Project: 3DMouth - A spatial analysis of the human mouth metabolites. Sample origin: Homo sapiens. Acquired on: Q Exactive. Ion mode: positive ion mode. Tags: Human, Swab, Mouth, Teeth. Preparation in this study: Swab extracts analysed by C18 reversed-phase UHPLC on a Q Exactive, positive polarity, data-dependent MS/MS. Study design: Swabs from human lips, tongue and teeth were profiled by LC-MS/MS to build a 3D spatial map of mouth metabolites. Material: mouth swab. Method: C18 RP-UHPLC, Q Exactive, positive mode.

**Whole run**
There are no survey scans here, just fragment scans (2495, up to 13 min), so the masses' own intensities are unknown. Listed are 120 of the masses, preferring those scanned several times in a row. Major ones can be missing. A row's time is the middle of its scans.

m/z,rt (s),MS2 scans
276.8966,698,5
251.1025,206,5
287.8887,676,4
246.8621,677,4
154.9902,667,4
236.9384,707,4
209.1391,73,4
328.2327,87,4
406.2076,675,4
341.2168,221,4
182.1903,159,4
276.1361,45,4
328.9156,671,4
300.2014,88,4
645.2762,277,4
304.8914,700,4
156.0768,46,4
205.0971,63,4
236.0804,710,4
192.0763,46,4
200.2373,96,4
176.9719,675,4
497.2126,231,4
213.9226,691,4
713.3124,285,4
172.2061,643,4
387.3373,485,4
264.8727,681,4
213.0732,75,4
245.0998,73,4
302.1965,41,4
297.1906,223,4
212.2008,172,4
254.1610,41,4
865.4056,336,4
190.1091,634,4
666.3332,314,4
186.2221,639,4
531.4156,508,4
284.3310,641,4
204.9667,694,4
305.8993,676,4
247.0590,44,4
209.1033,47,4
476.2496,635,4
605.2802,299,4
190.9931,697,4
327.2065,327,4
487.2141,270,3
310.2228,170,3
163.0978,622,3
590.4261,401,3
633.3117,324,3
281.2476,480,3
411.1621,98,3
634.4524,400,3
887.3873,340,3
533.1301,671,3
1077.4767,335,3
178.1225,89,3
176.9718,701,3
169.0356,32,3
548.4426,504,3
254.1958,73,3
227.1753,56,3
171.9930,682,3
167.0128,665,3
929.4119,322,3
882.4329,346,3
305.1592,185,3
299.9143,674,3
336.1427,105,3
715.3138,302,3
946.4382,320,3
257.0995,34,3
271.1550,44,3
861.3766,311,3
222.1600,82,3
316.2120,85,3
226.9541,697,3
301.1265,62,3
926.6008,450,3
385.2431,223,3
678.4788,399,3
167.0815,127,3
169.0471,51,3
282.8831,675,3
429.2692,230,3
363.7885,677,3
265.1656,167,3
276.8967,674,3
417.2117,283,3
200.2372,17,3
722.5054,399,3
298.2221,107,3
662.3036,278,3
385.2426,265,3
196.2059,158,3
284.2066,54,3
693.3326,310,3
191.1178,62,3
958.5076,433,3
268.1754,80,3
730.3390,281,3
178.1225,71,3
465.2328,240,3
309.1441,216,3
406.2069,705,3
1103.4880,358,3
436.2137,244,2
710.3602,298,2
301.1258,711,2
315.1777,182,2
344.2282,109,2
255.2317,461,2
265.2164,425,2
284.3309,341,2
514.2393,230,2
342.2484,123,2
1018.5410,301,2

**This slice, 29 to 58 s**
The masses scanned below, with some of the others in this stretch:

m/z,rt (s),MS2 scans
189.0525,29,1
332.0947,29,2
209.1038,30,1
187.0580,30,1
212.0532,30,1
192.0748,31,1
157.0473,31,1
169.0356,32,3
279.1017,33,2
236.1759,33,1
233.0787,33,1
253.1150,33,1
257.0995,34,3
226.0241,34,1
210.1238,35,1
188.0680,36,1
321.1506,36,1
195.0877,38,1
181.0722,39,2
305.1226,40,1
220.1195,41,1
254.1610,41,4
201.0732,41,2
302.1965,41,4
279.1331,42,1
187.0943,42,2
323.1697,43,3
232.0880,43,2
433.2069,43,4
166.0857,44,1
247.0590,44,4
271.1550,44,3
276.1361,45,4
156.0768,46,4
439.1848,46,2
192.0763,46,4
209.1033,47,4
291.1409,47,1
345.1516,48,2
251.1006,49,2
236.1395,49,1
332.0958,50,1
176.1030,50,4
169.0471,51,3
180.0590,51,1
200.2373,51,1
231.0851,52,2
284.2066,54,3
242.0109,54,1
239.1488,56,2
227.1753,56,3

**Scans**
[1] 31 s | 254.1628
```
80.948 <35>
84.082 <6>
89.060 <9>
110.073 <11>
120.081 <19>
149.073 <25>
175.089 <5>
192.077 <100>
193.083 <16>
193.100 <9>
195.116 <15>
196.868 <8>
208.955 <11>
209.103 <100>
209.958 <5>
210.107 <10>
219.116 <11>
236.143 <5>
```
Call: Fragments with one fitting formula: 120.081 C8H10N+, 89.060 C4H9O2+. Commonly read as 120.081 (phenylalanine immonium), though other structures fit.

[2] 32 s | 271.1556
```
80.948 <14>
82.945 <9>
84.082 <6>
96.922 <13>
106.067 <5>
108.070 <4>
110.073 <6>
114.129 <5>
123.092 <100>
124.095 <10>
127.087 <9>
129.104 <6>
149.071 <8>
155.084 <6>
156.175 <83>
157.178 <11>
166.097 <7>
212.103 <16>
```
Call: Best ion formula, uncertain: C15H19N4O+. A better scan would help confirm this.

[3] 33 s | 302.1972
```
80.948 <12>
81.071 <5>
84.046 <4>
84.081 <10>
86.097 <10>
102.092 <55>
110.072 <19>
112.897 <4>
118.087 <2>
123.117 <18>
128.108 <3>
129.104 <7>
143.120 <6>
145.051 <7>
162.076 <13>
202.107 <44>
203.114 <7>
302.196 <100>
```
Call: Best ion formula, uncertain: C15H28NO5+.
Ranked candidates for C15H27NO5 [M+H]+: CC1(C)CC(O)CC(C)(C)N1CCOC(=O)CCC(=O)O: 0.41; CC1(C)CC(OC(=O)CCC(=O)O)CC(C)(C)N1CCO: 0.08; none of these: 0.51
Annotated peaks: 84.046: C4H6NO+; 84.081: C5H10N+; 86.097: C5H12N+; 102.092: C5H12NO+; 118.087: C5H12NO2+ loss of C10H16O3; 123.117: C9H15+ loss of C6H13NO5; 128.108: C7H14NO+ loss of C8H14O4; 162.076: C6H12NO4+ loss of C9H16O; 202.107: C9H16NO4+ loss of C6H12O; 302.196: precursor

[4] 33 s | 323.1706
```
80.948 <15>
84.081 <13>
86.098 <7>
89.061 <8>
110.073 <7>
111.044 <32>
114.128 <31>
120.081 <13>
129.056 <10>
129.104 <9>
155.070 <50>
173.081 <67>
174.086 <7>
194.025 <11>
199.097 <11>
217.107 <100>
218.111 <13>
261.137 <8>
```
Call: Fragments with one fitting formula: 120.081 C8H10N+, 114.128 C7H16N+, 84.081 C5H10N+.

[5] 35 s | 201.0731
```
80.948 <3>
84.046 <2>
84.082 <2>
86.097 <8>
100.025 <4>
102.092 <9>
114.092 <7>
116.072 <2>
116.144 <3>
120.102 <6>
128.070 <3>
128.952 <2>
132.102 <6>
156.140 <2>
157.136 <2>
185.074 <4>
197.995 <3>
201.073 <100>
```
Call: Not annotated.

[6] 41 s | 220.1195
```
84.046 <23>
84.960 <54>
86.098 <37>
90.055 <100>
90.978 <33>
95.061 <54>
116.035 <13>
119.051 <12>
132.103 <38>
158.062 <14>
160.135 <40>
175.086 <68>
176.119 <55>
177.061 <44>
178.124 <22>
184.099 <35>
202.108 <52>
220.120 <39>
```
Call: Losses from the precursor: 2 H2O to 184.099. Fragments with one fitting formula: 116.035 C4H6NO3+, 95.061 C5H7N2+, 90.055 C3H8NO2+, 86.098 C5H12N+. Commonly read as 86.098 (leucine or isoleucine immonium), though other structures fit.

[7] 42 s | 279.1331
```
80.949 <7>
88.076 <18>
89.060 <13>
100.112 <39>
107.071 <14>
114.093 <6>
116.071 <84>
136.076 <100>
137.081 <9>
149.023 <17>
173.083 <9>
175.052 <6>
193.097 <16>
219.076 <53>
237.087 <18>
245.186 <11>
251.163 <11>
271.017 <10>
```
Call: [M+H]+ of C14H18N2O4; probably tyrosyl-proline, NC(Cc1ccc(O)cc1)C(=O)N1CCCC1C(=O)O or a near isomer. Likely class: Carboxylic acids and derivatives.
Ranked candidates for C14H18N2O4 [M+H]+: tyrosyl-proline, NC(Cc1ccc(O)cc1)C(=O)N1CCCC1C(=O)O: 0.41; none of these: 0.59
Annotated peaks: 88.076: C4H10NO+ loss of C10H9NO3; 100.112: C6H14N+ loss of C8H5NO4; 107.071: C4H11O3+ loss of C10H8N2O; 116.071: C5H10NO2+ loss of C9H9NO2; 136.076: C8H10NO+ loss of C6H9NO3; 149.023: C8H5O3+ loss of C6H14N2O; 193.097: C10H13N2O2+ loss of C4H6O2; 219.076: C11H11N2O3+ loss of C3H8O; 237.087: C11H13N2O4+ loss of C3H6

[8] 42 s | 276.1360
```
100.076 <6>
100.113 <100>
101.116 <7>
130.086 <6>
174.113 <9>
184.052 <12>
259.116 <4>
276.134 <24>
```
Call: Tentative formulas, best first: C12H23NO4P+, score 0.42. Fragments with one fitting formula: 100.113 C6H14N+, 100.076 C5H10NO+.

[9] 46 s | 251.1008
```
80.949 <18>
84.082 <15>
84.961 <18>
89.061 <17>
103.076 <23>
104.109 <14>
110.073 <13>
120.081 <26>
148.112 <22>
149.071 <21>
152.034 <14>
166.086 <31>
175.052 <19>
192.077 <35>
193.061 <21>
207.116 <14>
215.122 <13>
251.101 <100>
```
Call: Fragments with one fitting formula: 120.081 C8H10N+, 103.076 C5H11O2+. Commonly read as 120.081 (phenylalanine immonium), though other structures fit.

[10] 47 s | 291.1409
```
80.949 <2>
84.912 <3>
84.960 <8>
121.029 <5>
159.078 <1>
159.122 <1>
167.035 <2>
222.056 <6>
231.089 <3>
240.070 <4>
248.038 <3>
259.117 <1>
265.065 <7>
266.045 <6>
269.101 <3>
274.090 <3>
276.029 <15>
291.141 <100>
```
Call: Unknown.

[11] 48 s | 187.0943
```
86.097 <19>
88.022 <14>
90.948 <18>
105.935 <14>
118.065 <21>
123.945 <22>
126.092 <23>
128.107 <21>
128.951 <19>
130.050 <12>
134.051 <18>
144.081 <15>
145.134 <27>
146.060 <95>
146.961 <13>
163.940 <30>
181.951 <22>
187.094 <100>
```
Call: Reads as inorganic or metal-containing ion. A better scan would help confirm this.

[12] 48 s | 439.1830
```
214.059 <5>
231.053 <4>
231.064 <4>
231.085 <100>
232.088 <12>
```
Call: Tentative formulas, best first: C19H27N4O8+, score 0.09.

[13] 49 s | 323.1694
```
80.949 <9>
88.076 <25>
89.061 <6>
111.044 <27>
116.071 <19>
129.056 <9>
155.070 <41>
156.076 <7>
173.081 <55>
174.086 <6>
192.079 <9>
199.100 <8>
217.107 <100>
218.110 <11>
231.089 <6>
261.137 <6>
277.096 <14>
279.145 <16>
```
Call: Best ion formula, uncertain: C14H27O8+.
Annotated peaks: 111.044: C6H7O2+; 217.107: C10H17O5+ loss of C4H10O3; 279.145: C12H23O7+ loss of C2H4O

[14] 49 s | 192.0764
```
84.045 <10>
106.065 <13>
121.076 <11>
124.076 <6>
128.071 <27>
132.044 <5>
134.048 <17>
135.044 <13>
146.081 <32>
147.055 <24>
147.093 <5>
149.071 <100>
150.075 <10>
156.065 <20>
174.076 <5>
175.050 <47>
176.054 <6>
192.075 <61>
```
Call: Losses from the precursor: NH3 to 175.050, HNCO to 149.071, CH3NO to 147.055. Fragments with one fitting formula: 121.076 C7H9N2+, 106.065 C7H8N+, 84.045 C4H6NO+.

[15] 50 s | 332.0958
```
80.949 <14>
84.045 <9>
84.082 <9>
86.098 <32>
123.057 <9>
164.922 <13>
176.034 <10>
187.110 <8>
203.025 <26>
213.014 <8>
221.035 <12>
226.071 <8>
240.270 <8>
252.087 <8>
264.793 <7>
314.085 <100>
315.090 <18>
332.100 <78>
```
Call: Fragments with one fitting formula: 84.082 C5H10N+, 84.045 C4H6NO+.

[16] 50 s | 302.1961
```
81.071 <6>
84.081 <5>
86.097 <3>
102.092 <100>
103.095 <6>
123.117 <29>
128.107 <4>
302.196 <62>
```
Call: Tentatively CC1(C)CC(OC(=O)CCC(=O)O)CC(C)(C)N1CCO (C15H27NO5, [M+H]+).
Ranked candidates for C15H27NO5 [M+H]+: CC1(C)CC(OC(=O)CCC(=O)O)CC(C)(C)N1CCO: 0.66; CC1(C)CC(O)CC(C)(C)N1CCOC(=O)CCC(=O)O: 0.05; CCON1C(C)(C)CC(OC(=O)CCC(=O)O)CC1(C)C: 0.04; CC(O)N1C(C)(C)CC(OC(=O)CCC(=O)O)CC1(C)C: 0.03; none of these: 0.22
Annotated peaks: 81.071: C6H9+; 84.081: C5H10N+; 102.092: C5H12NO+; 123.117: C9H15+ loss of C6H13NO5; 302.196: precursor

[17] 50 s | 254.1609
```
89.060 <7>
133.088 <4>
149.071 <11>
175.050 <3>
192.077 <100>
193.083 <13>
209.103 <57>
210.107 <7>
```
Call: Losses from the precursor: C2H7N to 209.103. Fragments with one fitting formula: 89.060 C4H9O2+.

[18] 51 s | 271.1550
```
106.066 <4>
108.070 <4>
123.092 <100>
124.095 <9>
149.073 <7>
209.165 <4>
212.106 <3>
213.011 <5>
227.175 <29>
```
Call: Best ion formula, uncertain: C15H19N4O+. A better scan would help confirm this.
Ranked candidates for C15H18N4O [M+H]+: 1,3-bis(5-amino-2-methylphenyl)urea, Cc1ccc(N)cc1NC(=O)Nc1cc(N)ccc1C: 0.23; 1,3-bis(3-amino-4-methylphenyl)urea, Cc1ccc(NC(=O)Nc2ccc(C)c(N)c2)cc1N: 0.06; none of these: 0.71
Annotated peaks: 106.066: C7H8N+ loss of C8H11N3O; 123.092: C7H11N2+ loss of C8H8N2O

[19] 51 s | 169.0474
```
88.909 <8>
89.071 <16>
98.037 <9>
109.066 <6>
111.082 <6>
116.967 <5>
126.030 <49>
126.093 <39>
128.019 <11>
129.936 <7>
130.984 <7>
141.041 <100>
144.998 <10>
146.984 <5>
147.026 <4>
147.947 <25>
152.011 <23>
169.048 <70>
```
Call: Best ion formula, uncertain: C6H10NaO4+. A better scan would help confirm this.

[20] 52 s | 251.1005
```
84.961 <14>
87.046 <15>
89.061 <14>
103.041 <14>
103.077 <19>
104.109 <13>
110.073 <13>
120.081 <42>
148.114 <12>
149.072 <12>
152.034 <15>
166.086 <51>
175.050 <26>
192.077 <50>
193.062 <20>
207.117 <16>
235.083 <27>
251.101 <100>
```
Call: [M+Na]+ of C10H16N2O4; a weak lead is Pyroglutamylvaline, CC(C)C(NC(=O)C1CCC(=O)N1)C(=O)O or something close to it. Likely class: Carboxylic acids and derivatives. This ion alone may not settle the call.
Annotated peaks: 120.081: C8H10N+ loss of C2H6NNaO4; 152.034: C7H6NO3+; 166.086: C9H12NO2+ loss of CH4NNaO2; 235.083: C10H14NNaO4+•; 251.101: precursor

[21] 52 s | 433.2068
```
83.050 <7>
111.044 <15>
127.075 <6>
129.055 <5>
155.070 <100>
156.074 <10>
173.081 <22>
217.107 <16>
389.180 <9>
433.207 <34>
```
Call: Tentatively 1,4,7,14,17,20-hexaoxacyclohexacosane-8,13,21,26-tetrone, O=C1CCCCC(=O)OCCOCCOC(=O)CCCCC(=O)OCCOCCO1 (C20H32O10, [M+H]+). Likely class: Carboxylic acids and derivatives.
Ranked candidates for C20H32O10 [M+H]+: 1,4,7,14,17,20-hexaoxacyclohexacosane-8,13,21,26-tetrone, O=C1CCCCC(=O)OCCOCCOC(=O)CCCCC(=O)OCCOCCO1: 0.67; none of these: 0.33
Annotated peaks: 83.050: C5H7O+; 111.044: C6H7O2+; 127.075: C7H11O2+; 129.055: C6H9O3+; 217.107: C10H17O5+; 389.180: C18H29O9+ loss of C2H4O; 433.207: precursor

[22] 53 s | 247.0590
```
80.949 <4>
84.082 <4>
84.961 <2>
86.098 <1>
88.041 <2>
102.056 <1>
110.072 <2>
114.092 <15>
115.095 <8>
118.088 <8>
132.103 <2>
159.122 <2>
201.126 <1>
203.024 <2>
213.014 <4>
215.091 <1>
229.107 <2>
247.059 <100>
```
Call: Fragments with one fitting formula: 102.056 C4H8NO2+, 88.041 C3H6NO2+.

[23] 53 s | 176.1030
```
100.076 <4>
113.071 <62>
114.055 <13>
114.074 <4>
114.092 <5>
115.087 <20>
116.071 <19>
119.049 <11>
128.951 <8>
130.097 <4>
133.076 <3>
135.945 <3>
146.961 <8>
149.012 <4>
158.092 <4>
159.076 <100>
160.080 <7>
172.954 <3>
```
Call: [M+H]+ of C6H13N3O3. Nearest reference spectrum Citrulline, N=C(O)NCCCC(N)C(=O)O; the fit is partial, so an isomer is as likely. (Organic acids and derivatives > Carboxylic acids and derivatives).
Annotated peaks: 113.071: C5H9N2O+ loss of CH5NO2; 114.055: C5H8NO2+ loss of CH6N2O; 115.087: C5H11N2O+ loss of CH3NO2; 116.071: C5H10NO2+ loss of CH4N2O; 159.076: C6H11N2O3+ loss of NH3

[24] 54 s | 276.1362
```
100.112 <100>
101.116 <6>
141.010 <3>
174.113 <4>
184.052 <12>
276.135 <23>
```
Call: Tentative formulas, best first: C12H23NO4P+, score 0.34. Fragments with one fitting formula: 100.112 C6H14N+.

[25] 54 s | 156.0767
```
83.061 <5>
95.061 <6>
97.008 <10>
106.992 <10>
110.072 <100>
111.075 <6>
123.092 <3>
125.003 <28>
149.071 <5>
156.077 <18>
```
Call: [M+H]+ of C6H9N3O2: histidine, NC(Cc1c[nH]cn1)C(=O)O. Likely class: Carboxylic acids and derivatives.
Ranked candidates for C6H9N3O2 [M+H]+: histidine, NC(Cc1c[nH]cn1)C(=O)O: 0.93; none of these: 0.07
Annotated peaks: 83.061: C4H7N2+ (piece *Cc1c[nH]cn1); 95.061: C5H7N2+ loss of CH3NO2; 110.072: C5H8N3+ histidine immonium; 156.077: precursor

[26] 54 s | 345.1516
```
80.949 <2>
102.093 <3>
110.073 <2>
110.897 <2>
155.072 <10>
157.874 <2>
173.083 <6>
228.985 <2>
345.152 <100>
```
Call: Best ion formula, uncertain: C14H26NaO8+. This ion alone may not settle the call.

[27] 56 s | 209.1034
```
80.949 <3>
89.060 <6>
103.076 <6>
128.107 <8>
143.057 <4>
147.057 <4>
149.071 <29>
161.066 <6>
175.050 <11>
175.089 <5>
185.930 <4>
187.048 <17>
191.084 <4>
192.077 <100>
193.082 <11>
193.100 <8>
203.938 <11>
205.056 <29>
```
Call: Best ion formula, uncertain: C9H13N4O2+. A better scan would help confirm this.
Ranked candidates for C9H12N4O2 [M+H]+: [3-(carbamoylamino)-4-methylphenyl]urea, Cc1ccc(NC(N)=O)cc1NC(N)=O: 0.33; none of these: 0.67
Annotated peaks: 103.076: C5H11O2+ loss of C4H2N4; 149.071: C8H9N2O+ loss of CH4N2O; 192.077: C9H10N3O2+ loss of NH3

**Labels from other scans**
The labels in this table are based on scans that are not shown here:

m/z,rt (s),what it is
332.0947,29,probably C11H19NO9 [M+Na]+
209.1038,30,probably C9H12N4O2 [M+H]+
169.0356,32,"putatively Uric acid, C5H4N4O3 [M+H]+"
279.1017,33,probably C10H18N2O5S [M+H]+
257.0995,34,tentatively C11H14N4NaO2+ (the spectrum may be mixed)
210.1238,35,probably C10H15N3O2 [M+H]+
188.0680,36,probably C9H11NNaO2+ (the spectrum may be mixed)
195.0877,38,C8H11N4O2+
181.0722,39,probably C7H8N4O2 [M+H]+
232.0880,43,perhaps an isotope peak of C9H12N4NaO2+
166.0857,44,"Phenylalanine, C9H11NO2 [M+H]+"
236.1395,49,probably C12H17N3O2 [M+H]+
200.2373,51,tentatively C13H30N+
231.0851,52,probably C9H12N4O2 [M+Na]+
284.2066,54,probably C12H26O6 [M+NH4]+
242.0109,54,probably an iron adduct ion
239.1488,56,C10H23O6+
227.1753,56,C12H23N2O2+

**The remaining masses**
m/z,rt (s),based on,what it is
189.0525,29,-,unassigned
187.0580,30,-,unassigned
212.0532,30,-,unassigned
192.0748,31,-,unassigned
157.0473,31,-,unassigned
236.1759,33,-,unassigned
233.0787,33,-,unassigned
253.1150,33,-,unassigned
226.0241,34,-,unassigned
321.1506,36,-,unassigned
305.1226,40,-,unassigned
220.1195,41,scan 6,unassigned
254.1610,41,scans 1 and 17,unassigned
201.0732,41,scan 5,unassigned
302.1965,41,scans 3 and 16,"tentatively CC1(C)CC(OC(=O)CCC(=O)O)CC(C)(C)N1CCO, C15H27NO5 [M+H]+, usually a lab contaminant"
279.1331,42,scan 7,"likely tyrosyl-proline or an isomer, C14H18N2O4 [M+H]+"
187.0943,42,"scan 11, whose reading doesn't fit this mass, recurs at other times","unassigned (perhaps background, or a peak's tail)"
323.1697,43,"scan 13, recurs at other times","tentatively C14H27O8+ (perhaps background, or a peak's tail)"
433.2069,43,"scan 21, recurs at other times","tentatively 1,4,7,14,17,20-hexaoxacyclohexacosane-8,13,21,26-tetrone, C20H32O10 [M+H]+, usually a lab contaminant (perhaps background, or a peak's tail)"
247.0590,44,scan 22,unassigned
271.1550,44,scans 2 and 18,tentatively C15H19N4O+
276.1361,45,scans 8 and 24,unassigned
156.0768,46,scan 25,"histidine, C6H9N3O2 [M+H]+"
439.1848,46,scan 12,unassigned
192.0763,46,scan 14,unassigned
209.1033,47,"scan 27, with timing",probably [M+H]+ of the molecule that gives 231.0851 (C9H12N4O2)
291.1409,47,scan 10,unassigned
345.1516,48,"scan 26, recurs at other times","tentatively C14H26NaO8+ (perhaps background, or a peak's tail)"
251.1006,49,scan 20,"tentatively Pyroglutamylvaline or an isomer, C10H16N2O4 [M+Na]+"
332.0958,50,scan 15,unassigned
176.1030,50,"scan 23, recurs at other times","tentatively Citrulline or an isomer, C6H13N3O3 [M+H]+ (perhaps background, or a peak's tail)"
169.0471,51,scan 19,tentatively C6H10NaO4+
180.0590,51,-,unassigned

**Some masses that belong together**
- At 52 s, 2 masses probably come from one molecule, C9H12N4O2: 231.0851 [M+Na]+ and 209.1033 [M+H]+.